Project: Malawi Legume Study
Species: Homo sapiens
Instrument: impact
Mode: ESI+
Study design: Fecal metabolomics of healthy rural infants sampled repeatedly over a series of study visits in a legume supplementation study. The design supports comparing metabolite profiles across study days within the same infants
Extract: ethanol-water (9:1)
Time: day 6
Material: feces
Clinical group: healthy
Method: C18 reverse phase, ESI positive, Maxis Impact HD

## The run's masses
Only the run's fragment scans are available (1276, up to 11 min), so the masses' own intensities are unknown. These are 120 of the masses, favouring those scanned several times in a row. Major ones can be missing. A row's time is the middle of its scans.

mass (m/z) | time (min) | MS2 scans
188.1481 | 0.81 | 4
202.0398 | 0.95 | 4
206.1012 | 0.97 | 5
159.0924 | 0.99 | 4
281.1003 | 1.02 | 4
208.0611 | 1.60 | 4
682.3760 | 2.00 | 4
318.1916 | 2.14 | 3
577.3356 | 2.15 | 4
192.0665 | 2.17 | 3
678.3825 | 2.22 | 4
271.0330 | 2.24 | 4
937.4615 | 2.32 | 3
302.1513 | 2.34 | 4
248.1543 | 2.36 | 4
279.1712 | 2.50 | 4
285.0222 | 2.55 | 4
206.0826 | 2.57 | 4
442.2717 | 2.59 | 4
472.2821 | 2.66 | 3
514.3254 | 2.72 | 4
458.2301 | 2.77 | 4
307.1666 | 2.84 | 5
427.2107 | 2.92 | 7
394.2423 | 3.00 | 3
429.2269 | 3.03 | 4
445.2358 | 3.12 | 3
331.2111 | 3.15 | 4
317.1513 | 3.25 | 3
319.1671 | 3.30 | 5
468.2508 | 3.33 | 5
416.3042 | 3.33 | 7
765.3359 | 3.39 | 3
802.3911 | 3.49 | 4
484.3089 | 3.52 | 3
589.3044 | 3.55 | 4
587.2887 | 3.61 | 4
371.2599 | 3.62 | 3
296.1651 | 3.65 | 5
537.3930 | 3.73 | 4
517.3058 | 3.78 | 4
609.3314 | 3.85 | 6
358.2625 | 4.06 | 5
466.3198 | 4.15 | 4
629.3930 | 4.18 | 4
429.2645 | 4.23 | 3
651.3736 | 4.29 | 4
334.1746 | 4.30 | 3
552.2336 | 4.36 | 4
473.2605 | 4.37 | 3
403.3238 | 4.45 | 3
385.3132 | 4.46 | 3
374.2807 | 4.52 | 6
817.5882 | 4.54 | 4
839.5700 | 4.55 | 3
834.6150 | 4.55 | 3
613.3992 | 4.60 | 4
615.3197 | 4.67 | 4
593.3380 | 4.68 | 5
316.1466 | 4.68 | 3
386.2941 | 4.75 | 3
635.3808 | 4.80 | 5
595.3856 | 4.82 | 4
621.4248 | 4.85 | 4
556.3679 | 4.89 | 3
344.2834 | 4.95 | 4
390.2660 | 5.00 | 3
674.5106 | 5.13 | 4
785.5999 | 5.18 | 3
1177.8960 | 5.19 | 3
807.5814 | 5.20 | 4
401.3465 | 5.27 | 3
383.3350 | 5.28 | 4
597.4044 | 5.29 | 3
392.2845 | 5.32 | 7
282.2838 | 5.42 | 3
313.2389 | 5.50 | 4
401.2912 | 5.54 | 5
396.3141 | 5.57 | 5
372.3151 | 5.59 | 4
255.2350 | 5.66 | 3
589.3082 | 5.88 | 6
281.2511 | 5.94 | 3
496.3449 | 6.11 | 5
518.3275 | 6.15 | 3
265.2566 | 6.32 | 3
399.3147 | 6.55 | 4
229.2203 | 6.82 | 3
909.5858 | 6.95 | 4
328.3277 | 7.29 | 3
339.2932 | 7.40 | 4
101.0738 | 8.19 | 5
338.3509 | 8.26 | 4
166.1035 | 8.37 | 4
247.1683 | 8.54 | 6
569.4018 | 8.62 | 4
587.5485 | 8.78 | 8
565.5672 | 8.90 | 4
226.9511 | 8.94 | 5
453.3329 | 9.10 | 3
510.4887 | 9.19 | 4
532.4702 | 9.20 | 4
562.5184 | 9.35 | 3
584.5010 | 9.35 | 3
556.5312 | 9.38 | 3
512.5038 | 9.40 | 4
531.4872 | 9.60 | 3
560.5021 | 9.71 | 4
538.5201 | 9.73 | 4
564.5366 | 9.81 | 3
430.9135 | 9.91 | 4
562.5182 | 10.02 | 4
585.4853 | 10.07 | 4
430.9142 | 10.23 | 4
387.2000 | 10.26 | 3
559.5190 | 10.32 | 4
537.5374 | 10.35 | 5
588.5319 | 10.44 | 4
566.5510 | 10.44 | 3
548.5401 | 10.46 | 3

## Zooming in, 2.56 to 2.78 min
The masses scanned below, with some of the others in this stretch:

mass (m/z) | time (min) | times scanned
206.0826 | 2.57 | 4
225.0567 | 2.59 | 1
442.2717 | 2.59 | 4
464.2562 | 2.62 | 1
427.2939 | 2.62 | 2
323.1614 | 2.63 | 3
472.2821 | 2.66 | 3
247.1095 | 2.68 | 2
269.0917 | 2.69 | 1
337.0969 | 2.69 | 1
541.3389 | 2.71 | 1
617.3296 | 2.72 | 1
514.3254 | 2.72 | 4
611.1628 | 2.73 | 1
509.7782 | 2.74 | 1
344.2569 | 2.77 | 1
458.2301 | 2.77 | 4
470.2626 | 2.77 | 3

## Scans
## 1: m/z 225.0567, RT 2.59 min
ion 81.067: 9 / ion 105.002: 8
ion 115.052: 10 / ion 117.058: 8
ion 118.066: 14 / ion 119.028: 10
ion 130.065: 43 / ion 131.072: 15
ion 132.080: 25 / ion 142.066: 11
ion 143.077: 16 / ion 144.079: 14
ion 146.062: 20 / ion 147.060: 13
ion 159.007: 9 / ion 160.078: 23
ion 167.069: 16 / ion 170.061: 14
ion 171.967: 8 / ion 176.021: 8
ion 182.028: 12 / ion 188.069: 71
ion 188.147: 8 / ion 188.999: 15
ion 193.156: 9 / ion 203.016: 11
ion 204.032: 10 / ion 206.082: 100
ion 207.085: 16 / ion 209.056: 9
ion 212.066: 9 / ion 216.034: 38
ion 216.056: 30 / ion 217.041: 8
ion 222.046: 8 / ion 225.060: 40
No confident match or formula.

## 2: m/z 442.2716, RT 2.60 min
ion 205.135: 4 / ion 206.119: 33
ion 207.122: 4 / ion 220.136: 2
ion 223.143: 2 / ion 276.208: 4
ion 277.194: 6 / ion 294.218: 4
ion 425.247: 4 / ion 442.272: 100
Best ion formula, uncertain: C25H36N3O4+. A better scan would help confirm this.

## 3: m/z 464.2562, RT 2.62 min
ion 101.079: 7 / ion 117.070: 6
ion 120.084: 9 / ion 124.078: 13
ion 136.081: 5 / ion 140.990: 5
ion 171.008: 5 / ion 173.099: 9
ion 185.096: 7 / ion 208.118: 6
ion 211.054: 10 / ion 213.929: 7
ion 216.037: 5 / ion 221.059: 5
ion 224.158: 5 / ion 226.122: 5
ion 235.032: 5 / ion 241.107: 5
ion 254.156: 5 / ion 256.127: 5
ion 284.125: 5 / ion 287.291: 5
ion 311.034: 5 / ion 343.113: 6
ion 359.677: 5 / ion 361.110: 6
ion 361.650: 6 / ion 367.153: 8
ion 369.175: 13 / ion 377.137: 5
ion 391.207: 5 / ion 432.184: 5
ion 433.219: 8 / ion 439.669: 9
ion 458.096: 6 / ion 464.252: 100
The ion is C25H35N3NaO4+. This ion alone may not settle the call.

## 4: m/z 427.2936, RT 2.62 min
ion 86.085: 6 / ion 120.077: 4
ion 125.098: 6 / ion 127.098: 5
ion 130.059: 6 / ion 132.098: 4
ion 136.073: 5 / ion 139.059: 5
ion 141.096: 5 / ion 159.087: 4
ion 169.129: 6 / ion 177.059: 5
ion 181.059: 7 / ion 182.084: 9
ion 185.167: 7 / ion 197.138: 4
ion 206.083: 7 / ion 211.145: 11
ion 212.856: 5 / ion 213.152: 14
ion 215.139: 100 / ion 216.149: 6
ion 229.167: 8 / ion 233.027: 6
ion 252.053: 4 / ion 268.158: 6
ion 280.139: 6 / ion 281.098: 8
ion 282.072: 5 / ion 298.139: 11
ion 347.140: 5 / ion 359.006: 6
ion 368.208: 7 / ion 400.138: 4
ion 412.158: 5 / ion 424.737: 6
Best ion formula, uncertain: C21H39N4O5+. A better scan would help confirm this.
Fragment ions:
  120.077 C3H10N3O2+
  127.098 C5H11N4+
  136.073 C3H10N3O3+
  159.087 C5H11N4O2+
  197.138 C9H17N4O+
  206.083 C11H12NO3+
  211.145 C11H19N2O2+
  215.139 C10H19N2O3+
  216.149 C13H18N3+
  229.167 C10H21N4O2+
  298.139 C13H20N3O5+
Possible structures for C21H38N4O5 [M+H]+ (probability):
  CC(C)CC(NC(=O)C(N)C(C)C)C(=O)N1CCCC1C(=O)NC(C(=O)O)C(C)C (14%)
  other (86%)

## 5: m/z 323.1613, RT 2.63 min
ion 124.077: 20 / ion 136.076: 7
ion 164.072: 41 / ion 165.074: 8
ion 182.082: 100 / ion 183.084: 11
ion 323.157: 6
Best ion formula, uncertain: C16H23N2O5+.
Fragment ions:
  124.077 C7H10NO+
  136.076 C8H10NO+
  182.082 C9H12NO3+
  323.157 C16H23N2O5+ precursor

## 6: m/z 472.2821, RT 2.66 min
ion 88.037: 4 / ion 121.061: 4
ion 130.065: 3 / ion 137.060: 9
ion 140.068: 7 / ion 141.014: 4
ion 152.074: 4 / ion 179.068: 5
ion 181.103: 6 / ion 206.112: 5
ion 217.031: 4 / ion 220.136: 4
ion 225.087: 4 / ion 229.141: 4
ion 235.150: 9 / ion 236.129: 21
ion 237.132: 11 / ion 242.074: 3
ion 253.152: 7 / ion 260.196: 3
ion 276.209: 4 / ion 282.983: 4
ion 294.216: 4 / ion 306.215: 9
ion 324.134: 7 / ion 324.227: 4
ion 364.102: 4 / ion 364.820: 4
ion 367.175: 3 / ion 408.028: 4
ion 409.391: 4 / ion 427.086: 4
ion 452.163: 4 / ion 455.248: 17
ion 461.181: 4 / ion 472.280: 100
Likely formula C26H37N3O5 ([M+H]+, ion C26H38N3O5+). Class: Phenols. A better scan would help confirm this.
Fragment ions:
  121.061 C3H9N2O3+
  130.065 C9H8N+
  137.060 C8H9O2+
  206.112 C7H16N3O4+
  225.087 C10H13N2O4+
  235.150 C18H19+
  236.129 C13H18NO3+
  260.196 C12H26N3O3+
  294.216 C16H28N3O2+
  324.227 C17H30N3O3+
  472.280 C26H38N3O5+ precursor

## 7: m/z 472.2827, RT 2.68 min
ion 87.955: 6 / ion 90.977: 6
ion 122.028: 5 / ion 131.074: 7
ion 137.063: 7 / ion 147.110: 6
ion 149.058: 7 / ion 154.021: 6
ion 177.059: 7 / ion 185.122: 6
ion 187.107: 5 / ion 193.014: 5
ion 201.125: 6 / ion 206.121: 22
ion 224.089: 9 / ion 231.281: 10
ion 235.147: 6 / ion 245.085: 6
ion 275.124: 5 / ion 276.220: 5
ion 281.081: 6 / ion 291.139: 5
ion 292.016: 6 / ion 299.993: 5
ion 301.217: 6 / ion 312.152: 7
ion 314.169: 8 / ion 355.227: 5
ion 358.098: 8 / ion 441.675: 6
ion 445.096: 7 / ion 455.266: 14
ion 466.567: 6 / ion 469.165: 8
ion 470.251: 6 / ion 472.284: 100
Best ion formula, uncertain: C26H38N3O5+. A better scan would help confirm this.

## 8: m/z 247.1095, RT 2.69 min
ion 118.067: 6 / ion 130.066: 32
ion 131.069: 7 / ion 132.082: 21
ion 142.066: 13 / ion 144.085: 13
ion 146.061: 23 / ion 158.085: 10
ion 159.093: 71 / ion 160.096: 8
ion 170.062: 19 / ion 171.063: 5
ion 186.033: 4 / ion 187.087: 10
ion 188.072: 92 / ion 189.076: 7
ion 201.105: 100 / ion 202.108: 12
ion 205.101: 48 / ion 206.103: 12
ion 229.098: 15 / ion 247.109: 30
Level 2: N-Acetyltryptophan | C13H14N2O3 | [M+H]+ | c1cccc2[nH]cc(CC(NC(C)=O)C(=O)O)c12.
Fragment ions:
  130.066 C9H8N+ indolylmethyl (quinolinium)
  132.082 C9H10N+ (*Cc1c[nH]c2ccccc12)
  142.066 C10H8N+
  146.061 C9H8NO+
  159.093 C10H11N2+ tryptophan immonium
  170.062 C11H8NO+
  187.087 C11H11N2O+
  188.072 C11H10NO2+ (*C(Cc1c[nH]c2ccccc12)C(=O)O)
  229.098 C13H13N2O2+
  247.109 C13H15N2O3+ precursor

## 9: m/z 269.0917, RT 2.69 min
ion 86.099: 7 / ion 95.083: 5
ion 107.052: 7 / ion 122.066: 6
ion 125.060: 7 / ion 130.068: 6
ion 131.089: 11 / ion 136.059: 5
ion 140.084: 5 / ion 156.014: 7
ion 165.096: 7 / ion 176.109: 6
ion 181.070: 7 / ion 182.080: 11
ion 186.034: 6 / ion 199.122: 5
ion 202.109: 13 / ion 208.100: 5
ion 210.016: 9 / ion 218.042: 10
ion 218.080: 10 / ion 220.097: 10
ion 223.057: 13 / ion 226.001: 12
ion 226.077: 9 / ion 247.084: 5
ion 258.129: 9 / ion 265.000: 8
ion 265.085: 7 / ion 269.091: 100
Elutes with scan 8, and together they fit one molecule, C13H14N2O3, as [M+H]+ there and [M+Na]+ here. The ion is then C13H14N2NaO3+.

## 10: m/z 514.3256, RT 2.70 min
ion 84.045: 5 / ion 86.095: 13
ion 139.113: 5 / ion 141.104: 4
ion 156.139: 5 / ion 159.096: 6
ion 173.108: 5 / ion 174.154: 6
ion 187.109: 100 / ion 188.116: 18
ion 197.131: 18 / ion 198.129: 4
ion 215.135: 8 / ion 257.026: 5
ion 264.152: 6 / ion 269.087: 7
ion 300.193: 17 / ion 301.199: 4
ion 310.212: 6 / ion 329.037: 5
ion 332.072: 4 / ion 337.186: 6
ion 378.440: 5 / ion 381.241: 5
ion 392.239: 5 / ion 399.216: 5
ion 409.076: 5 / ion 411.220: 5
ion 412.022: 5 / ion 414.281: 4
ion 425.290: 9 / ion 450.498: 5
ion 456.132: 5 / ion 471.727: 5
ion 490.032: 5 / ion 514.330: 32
Likely formula C24H43N5O7 ([M+H]+, ion C24H44N5O7+). A better scan would help confirm this.
Fragment ions:
  84.045 C4H6NO+
  86.095 C5H12N+
  139.113 C9H15O+
  156.139 C9H18NO+
  173.108 C11H13N2+
  187.109 C8H15N2O3+
  197.131 C15H17+
  198.129 C14H16N+
  269.087 C10H13N4O5+
  300.193 C14H26N3O4+
  310.212 C16H28N3O3+
  337.186 C16H25N4O4+
  381.241 C20H33N2O5+
  392.239 C17H34N3O7+
  514.330 C24H44N5O7+ precursor

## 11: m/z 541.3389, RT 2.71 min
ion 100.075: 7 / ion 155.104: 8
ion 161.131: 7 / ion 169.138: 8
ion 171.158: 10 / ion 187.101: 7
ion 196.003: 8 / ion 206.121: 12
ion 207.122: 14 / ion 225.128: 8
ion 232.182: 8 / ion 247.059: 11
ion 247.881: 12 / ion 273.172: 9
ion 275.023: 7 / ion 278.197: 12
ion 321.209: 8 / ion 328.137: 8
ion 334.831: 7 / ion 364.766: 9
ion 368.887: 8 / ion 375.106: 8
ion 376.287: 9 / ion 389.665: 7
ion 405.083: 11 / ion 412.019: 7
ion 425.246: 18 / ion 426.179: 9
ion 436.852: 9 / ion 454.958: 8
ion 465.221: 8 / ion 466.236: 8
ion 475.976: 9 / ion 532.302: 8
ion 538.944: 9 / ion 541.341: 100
Best ion formula, uncertain: C30H45N4O5+. A better scan would help confirm this.

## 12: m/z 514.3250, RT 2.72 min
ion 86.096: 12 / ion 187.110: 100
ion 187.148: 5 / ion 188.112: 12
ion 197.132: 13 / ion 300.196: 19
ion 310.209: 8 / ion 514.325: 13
Likely formula C24H43N5O7 ([M+H]+, ion C24H44N5O7+).
Fragment ions:
  86.096 C5H12N+
  187.148 C14H19+
  197.132 C15H17+
  310.209 C11H28N5O5+
  514.325 C24H44N5O7+ precursor

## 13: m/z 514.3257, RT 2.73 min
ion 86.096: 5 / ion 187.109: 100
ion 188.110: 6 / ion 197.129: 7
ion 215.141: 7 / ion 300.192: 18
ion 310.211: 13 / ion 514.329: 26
Likely formula C24H43N5O7 ([M+H]+, ion C24H44N5O7+).
Fragment ions:
  86.096 C5H12N+
  187.109 C8H15N2O3+
  197.129 C10H17N2O2+
  215.141 C10H19N2O3+
  300.192 C14H26N3O4+
  514.329 C24H44N5O7+ precursor

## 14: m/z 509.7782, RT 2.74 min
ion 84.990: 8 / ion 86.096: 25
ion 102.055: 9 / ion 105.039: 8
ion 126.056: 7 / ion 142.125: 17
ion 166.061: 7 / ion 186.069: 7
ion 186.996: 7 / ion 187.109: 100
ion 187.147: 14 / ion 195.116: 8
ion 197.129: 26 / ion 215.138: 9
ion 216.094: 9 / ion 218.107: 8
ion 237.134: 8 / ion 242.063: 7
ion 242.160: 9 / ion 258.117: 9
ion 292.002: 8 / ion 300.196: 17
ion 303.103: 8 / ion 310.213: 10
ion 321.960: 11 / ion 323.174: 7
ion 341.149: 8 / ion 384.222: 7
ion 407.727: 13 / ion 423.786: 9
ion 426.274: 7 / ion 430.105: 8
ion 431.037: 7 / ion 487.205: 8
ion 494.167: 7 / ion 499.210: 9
Low-mass fragments fit 102.055 C4H8NO2+, 86.096 C5H12N+. Commonly read as 86.096 (leucine or isoleucine immonium), though other structures fit.

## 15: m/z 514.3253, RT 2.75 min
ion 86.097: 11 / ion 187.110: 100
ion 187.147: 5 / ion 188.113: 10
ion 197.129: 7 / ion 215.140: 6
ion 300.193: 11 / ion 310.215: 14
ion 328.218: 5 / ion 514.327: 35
Likely formula C24H43N5O7 ([M+H]+, ion C24H44N5O7+).
Fragment ions:
  86.097 C5H12N+
  187.147 C14H19+
  197.129 C10H17N2O2+
  215.140 C10H19N2O3+
  300.193 C14H26N3O4+
  328.218 C11H30N5O6+
  514.327 C24H44N5O7+ precursor

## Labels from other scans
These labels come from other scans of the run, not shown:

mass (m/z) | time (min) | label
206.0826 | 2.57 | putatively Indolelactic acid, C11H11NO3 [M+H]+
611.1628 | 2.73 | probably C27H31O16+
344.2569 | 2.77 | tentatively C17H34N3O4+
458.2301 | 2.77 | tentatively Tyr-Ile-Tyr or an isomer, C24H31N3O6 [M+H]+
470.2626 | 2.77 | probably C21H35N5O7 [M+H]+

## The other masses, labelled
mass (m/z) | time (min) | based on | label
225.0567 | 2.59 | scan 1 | unassigned
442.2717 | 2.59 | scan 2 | tentatively C25H36N3O4+
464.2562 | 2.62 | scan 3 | probably C25H35N3NaO4+
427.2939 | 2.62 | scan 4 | tentatively C21H39N4O5+
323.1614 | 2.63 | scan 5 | tentatively C16H23N2O5+
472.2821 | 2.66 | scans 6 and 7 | probably C26H37N3O5 [M+H]+
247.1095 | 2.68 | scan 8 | putatively N-Acetyltryptophan, C13H14N2O3 [M+H]+
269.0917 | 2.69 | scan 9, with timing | probably [M+Na]+ of the molecule that gives 247.1095 (putatively N-Acetyltryptophan)
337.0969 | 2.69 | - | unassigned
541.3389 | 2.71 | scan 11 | tentatively C30H45N4O5+
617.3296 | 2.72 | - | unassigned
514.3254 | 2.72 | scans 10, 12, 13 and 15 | probably C24H43N5O7 [M+H]+
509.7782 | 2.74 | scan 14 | unassigned

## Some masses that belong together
- At 2.68 min, 2 masses probably come from one molecule, putatively N-Acetyltryptophan (C13H14N2O3): 247.1095 [M+H]+ and 269.0917 [M+Na]+.